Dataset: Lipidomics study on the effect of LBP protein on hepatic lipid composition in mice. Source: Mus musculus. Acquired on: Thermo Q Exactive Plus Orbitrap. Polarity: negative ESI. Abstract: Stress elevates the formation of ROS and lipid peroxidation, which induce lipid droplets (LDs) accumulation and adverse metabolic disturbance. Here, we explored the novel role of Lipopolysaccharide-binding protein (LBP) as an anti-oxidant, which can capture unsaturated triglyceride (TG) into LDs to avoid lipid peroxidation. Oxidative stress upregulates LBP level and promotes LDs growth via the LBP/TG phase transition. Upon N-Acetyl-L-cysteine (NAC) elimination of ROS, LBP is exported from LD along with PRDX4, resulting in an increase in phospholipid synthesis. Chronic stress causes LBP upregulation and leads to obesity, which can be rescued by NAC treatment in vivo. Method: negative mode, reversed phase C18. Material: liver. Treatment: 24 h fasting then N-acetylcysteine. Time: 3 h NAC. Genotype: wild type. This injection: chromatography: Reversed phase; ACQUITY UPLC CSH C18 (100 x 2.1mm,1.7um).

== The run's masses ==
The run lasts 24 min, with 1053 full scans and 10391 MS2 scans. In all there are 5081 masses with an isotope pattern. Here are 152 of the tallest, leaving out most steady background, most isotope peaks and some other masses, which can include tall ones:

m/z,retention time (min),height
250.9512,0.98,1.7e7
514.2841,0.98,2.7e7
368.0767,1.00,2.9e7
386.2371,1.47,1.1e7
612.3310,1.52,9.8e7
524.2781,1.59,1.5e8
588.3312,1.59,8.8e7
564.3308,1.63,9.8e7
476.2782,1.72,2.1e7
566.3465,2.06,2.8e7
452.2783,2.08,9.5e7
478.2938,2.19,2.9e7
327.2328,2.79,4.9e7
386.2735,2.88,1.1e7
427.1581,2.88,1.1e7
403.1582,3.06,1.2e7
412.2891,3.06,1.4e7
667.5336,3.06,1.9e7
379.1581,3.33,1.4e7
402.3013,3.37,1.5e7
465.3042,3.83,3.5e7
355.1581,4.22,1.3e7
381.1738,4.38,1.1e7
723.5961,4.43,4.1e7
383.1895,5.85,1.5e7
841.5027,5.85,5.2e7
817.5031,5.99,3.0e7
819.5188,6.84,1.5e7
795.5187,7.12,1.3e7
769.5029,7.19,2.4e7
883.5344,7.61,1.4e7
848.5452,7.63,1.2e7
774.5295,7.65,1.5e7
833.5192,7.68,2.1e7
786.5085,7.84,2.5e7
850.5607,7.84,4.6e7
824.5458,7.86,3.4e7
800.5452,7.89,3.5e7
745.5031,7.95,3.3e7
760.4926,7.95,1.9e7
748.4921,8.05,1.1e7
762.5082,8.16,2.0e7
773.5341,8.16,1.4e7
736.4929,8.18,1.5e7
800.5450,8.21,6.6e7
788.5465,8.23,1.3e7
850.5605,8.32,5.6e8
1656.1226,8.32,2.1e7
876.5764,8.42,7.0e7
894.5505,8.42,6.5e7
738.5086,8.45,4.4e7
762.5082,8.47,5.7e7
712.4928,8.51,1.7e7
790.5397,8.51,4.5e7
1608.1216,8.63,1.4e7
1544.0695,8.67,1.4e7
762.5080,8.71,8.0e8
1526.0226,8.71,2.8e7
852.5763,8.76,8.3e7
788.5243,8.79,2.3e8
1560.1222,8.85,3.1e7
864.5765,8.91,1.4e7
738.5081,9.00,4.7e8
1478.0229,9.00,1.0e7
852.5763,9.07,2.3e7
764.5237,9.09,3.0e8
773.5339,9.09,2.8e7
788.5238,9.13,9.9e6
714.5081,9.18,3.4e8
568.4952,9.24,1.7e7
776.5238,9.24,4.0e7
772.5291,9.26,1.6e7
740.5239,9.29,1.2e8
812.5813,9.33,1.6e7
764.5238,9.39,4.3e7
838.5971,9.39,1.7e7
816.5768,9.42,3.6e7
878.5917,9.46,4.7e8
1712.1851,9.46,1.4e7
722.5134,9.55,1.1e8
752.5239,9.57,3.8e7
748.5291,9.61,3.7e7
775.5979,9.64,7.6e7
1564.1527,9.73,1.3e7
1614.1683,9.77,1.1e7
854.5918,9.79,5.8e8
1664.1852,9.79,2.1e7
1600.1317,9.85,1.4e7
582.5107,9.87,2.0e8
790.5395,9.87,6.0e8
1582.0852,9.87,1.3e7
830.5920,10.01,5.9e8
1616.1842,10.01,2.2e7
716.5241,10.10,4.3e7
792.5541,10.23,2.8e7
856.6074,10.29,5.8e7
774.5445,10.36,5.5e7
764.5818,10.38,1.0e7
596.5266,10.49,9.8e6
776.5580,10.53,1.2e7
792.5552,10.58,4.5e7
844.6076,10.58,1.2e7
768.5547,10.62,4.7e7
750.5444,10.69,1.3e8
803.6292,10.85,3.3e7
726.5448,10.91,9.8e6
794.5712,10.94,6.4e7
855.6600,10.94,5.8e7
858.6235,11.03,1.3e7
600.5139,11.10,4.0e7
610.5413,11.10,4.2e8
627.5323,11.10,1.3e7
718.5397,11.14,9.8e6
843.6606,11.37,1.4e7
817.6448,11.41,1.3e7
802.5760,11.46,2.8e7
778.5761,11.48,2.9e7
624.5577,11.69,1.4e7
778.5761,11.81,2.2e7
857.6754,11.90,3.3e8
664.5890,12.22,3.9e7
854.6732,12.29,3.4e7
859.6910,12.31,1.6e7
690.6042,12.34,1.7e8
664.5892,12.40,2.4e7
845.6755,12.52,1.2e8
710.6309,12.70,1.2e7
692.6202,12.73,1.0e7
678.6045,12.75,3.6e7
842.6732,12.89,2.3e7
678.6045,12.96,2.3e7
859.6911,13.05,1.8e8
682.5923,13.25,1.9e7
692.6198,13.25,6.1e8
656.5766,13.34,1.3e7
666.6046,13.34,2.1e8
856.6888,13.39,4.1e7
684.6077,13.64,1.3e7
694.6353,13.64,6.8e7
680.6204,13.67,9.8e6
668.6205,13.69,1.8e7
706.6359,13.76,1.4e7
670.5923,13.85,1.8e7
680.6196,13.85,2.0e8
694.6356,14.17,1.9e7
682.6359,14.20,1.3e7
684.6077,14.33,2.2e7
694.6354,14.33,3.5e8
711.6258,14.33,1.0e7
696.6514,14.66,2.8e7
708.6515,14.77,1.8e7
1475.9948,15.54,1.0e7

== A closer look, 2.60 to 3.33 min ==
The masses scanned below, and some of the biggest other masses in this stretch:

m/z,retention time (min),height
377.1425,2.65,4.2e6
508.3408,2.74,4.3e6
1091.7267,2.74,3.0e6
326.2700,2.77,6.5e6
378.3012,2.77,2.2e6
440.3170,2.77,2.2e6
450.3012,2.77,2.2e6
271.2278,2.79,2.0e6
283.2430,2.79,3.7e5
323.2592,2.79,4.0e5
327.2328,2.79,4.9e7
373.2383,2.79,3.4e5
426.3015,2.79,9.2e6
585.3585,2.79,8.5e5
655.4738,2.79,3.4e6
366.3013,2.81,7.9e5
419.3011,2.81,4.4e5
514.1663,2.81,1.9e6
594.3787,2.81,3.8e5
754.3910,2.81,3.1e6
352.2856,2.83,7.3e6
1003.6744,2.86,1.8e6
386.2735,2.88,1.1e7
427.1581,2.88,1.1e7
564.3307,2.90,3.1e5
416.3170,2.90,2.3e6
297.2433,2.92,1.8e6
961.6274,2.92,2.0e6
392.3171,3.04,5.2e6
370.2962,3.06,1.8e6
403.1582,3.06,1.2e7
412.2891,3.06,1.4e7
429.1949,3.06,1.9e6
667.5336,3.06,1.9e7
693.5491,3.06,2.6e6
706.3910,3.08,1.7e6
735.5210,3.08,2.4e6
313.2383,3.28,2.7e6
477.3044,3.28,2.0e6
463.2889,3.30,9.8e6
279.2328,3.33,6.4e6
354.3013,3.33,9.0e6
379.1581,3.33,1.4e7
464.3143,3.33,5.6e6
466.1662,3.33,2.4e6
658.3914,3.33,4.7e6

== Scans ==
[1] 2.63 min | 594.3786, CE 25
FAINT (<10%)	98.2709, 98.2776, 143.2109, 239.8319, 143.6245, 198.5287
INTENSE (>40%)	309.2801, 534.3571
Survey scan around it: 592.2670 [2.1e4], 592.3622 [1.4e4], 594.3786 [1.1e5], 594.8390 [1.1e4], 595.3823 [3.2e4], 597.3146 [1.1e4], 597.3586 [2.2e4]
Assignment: Probably LPC 20:1, C28H56NO7P, as [M+HCOO]-. Confidence 0.81.
Annotated peaks: 534.3571: C27H53NO7P- (loss of C2H4O2); 309.2801: C20H37O2-

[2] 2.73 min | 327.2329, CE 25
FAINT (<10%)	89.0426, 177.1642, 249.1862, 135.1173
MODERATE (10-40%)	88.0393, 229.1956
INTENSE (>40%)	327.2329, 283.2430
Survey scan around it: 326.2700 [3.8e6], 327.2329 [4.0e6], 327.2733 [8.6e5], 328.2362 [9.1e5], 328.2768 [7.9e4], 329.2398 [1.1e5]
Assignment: The ion is C22H31O2-. Confidence 1.00. Class: Fatty Acyls. Possibly formed in the source.
Annotated peaks: 327.2329: C22H31O2- precursor; 283.2430: C21H31- (loss of CO2); 249.1862: C16H25O2- (loss of C6H6); 229.1956: C17H25- (loss of C5H6O2); 177.1642: C13H21-

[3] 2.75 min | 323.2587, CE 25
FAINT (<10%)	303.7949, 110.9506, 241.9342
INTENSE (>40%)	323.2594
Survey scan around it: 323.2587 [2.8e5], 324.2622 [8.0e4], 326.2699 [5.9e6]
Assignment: Ion formula probably C20H35O3-. This scan alone may not settle the call.

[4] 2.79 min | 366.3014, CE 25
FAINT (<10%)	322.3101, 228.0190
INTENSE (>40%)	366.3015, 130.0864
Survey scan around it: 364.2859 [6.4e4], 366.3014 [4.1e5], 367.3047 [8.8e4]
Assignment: Likely formula C22H41NO3 ([M-H]-, ion C22H40NO3-). Confidence 0.82. Class: Carboxylic acids and derivatives. This scan alone may not settle the call.
Annotated peaks: 366.3015: C22H40NO3- precursor; 130.0864: C6H12NO2-

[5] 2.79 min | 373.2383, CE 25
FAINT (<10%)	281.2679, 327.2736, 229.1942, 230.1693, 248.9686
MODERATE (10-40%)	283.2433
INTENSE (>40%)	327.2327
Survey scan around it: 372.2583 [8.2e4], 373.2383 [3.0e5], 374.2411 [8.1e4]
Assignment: The ion is C23H33O4-. Confidence 1.00. Class: Fatty Acyls.
Annotated peaks: 327.2327: C22H31O2- (loss of CH2O2); 283.2433: C21H31- (loss of C2H2O4)

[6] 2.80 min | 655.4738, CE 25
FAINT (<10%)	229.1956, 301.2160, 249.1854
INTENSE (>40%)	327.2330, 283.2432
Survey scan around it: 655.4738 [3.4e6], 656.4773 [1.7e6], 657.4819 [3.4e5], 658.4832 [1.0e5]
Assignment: The ion is C44H63O4-. Confidence 1.00.
Annotated peaks: 327.2330: C22H31O2-; 283.2432: C21H31-; 229.1956: C17H25-

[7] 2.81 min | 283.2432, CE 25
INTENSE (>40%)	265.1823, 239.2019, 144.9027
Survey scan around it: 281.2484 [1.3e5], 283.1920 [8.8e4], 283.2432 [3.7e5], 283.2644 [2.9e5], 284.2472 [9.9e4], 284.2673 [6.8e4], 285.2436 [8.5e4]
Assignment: Comes out with scan 2, whose fragments include this mass, so it may be a piece broken off in the ion source. Without that clue: Ion formula probably C21H31-. Possibly formed in the source. The spectrum may be mixed.

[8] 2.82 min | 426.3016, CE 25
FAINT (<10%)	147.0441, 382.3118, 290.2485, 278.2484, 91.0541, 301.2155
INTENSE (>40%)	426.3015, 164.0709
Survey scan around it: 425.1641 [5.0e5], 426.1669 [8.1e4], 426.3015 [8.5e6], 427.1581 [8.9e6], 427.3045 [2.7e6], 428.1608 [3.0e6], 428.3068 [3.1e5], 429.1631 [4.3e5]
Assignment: A weak lead: FA 18:2 amide of phenylalanine, C27H41NO3, [M-H]-. Confidence 0.59.
Annotated peaks: 426.3015: C27H40NO3- precursor; 382.3118: C26H40NO- (loss of CO2); 290.2485: C19H32NO-; 278.2484: C18H32NO-; 164.0709: C9H10NO2-; 147.0441: C9H7O2-

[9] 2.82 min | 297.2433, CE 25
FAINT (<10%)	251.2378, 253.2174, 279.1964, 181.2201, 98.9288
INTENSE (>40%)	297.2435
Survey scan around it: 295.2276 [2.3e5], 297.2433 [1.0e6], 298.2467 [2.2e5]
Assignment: The ion is C18H33O3-. Confidence 0.97. Class: Fatty Acyls. Possibly formed in the source.
Annotated peaks: 297.2435: C18H33O3- precursor; 253.2174: C16H29O2- (loss of C2H4O); 251.2378: C17H31O- (loss of CH2O2)

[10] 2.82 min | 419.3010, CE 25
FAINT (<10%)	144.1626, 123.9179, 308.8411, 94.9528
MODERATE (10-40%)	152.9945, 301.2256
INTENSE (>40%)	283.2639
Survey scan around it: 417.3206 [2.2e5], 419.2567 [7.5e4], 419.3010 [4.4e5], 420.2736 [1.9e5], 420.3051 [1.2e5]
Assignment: Ion formula probably C22H43O7-. Confidence 0.74.
Annotated peaks: 283.2639: C18H35O2-

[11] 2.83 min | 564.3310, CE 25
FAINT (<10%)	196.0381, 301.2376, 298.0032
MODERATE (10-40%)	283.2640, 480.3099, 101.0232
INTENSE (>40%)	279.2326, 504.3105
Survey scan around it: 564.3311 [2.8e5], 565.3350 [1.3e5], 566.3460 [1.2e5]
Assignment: Fragments are those of a lysophosphatidylcholine. Mass fits LPC 18:2, C26H50NO7P, as [M+HCOO]-.
Annotated peaks: 504.3105: C25H47NO7P- (loss of C2H4O2); 480.3099: C23H47NO7P- (loss of C4H4O2); 301.2376: C17H33O4-; 283.2640: C18H35O2-; 279.2326: C18H31O2-; 196.0381: C5H11NO5P-

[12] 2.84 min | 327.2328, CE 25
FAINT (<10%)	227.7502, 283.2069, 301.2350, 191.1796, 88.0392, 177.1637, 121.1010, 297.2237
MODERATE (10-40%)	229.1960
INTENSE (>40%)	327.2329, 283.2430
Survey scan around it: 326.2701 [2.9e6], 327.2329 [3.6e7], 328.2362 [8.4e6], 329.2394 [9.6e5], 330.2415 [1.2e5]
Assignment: A weak lead: FA 22:6, C22H32O2, [M-H]-. This scan alone may not settle the call. Confidence 0.53.
Annotated peaks: 327.2329: C22H31O2- precursor; 283.2430: C21H31- (loss of CO2); 283.2069: C20H27O- (loss of C2H4O); 229.1960: C17H25- (loss of C5H6O2)

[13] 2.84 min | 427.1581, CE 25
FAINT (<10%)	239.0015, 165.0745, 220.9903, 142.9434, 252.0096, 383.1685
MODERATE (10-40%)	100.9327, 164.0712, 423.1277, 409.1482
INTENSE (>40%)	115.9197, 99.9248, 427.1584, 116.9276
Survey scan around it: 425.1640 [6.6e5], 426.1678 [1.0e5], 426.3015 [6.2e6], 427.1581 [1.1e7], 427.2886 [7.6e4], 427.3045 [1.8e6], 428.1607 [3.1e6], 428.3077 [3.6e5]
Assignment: Reads as iron adduct ion (FeC15H35N2O6S-). Confidence 0.59.

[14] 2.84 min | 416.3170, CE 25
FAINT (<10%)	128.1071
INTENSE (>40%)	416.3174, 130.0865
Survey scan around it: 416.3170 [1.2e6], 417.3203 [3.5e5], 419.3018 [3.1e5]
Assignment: A weak lead: FA 20:4 amide of norleucine, C26H43NO3, [M-H]-. Confidence 0.50.
Annotated peaks: 416.3174: C26H42NO3- precursor; 130.0865: C6H12NO2-; 128.1071: C7H14NO-

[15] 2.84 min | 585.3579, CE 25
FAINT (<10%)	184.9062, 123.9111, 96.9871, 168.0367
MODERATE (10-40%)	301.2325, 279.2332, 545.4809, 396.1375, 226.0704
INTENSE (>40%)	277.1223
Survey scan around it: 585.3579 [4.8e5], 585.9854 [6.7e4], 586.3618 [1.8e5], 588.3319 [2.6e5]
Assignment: The ion is C30H53N2O7S-. Another ion of the same compound would help confirm this. Confidence 0.91.
Annotated peaks: 301.2325: C16H33N2OS-; 279.2332: C18H31O2-; 226.0704: C14H12NS-; 96.9871: C3HN2S-

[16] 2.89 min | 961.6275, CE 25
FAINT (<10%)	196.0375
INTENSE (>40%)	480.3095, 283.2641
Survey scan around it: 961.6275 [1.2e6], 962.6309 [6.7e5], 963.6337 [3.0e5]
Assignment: The ion is C46H95N2O14P2-. Confidence 0.91. Class: Glycerophospholipids.
Annotated peaks: 480.3095: C23H47NO7P-; 283.2641: C18H35O2-; 196.0375: C5H11NO5P-

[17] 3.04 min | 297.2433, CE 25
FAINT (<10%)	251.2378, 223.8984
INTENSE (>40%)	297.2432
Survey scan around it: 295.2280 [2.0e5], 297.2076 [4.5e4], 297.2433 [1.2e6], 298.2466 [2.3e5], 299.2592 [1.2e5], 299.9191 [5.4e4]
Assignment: The ion is C18H33O3-. Confidence 0.98. Class: Fatty Acyls. This scan alone may not settle the call.
Annotated peaks: 297.2432: C18H33O3- precursor; 251.2378: C17H31O- (loss of CH2O2)

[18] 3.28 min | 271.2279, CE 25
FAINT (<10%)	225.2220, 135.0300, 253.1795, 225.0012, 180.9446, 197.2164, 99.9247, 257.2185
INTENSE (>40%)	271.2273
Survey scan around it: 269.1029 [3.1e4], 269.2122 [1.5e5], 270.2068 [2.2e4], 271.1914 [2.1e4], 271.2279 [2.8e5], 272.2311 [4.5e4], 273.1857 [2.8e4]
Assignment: The ion is C16H31O3-.

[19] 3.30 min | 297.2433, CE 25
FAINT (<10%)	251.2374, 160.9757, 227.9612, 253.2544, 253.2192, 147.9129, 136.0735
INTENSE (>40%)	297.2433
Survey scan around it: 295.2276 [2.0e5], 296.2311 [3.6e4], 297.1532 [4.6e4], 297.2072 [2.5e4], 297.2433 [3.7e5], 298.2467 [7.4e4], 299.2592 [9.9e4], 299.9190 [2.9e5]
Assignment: The ion is C18H33O3-.

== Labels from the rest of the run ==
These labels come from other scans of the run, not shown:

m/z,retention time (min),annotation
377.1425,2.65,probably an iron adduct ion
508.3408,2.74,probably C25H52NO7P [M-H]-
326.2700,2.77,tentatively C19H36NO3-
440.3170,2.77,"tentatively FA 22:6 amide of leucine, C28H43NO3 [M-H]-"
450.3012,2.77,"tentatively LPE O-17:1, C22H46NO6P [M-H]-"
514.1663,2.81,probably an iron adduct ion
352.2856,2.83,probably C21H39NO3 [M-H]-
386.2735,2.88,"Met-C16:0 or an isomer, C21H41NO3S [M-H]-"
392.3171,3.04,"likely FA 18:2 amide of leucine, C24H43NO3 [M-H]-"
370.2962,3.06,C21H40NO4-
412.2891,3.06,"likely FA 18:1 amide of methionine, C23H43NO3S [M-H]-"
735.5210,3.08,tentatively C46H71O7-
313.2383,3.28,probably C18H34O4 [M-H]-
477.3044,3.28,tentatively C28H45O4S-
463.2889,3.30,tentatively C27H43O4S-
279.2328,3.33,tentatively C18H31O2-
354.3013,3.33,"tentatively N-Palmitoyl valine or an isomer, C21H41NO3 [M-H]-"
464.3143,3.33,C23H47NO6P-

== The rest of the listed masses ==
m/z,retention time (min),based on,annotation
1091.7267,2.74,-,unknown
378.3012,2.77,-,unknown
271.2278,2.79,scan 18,probably C16H31O3-
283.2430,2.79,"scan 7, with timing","C21H31-, probably an in-source fragment of the molecule that gives 327.2328 (tentatively FA 22:6)"
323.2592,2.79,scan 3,tentatively C20H35O3-
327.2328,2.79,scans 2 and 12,"tentatively FA 22:6, C22H32O2 [M-H]-"
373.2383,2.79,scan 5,C23H33O4-
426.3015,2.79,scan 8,"tentatively FA 18:2 amide of phenylalanine, C27H41NO3 [M-H]-"
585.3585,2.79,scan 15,probably C30H53N2O7S-
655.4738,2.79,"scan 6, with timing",probably [2M-H]- of the molecule that gives 327.2328 (tentatively FA 22:6)
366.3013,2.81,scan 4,probably C22H41NO3 [M-H]-
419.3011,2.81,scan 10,tentatively C22H43O7-
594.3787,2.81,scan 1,"likely LPC 20:1, C28H56NO7P [M+HCOO]-"
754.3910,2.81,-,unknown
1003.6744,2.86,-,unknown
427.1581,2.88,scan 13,probably an iron adduct ion
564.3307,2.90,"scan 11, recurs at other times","LPC 18:2, C26H50NO7P [M+HCOO]- (perhaps background, or a peak's tail)"
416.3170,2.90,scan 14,"tentatively FA 20:4 amide of norleucine, C26H43NO3 [M-H]-"
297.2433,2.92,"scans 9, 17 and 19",C18H33O3-
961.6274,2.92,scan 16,C46H95N2O14P2-
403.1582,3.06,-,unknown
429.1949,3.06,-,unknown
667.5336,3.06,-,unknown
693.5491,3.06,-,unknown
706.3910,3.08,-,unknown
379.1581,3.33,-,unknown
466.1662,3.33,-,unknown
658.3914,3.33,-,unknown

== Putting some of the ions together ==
- At 2.79 min, 3 masses probably come from one molecule, tentatively FA 22:6 (C22H32O2): 327.2328 [M-H]-, 655.4738 [2M-H]- and 283.2430 fragment.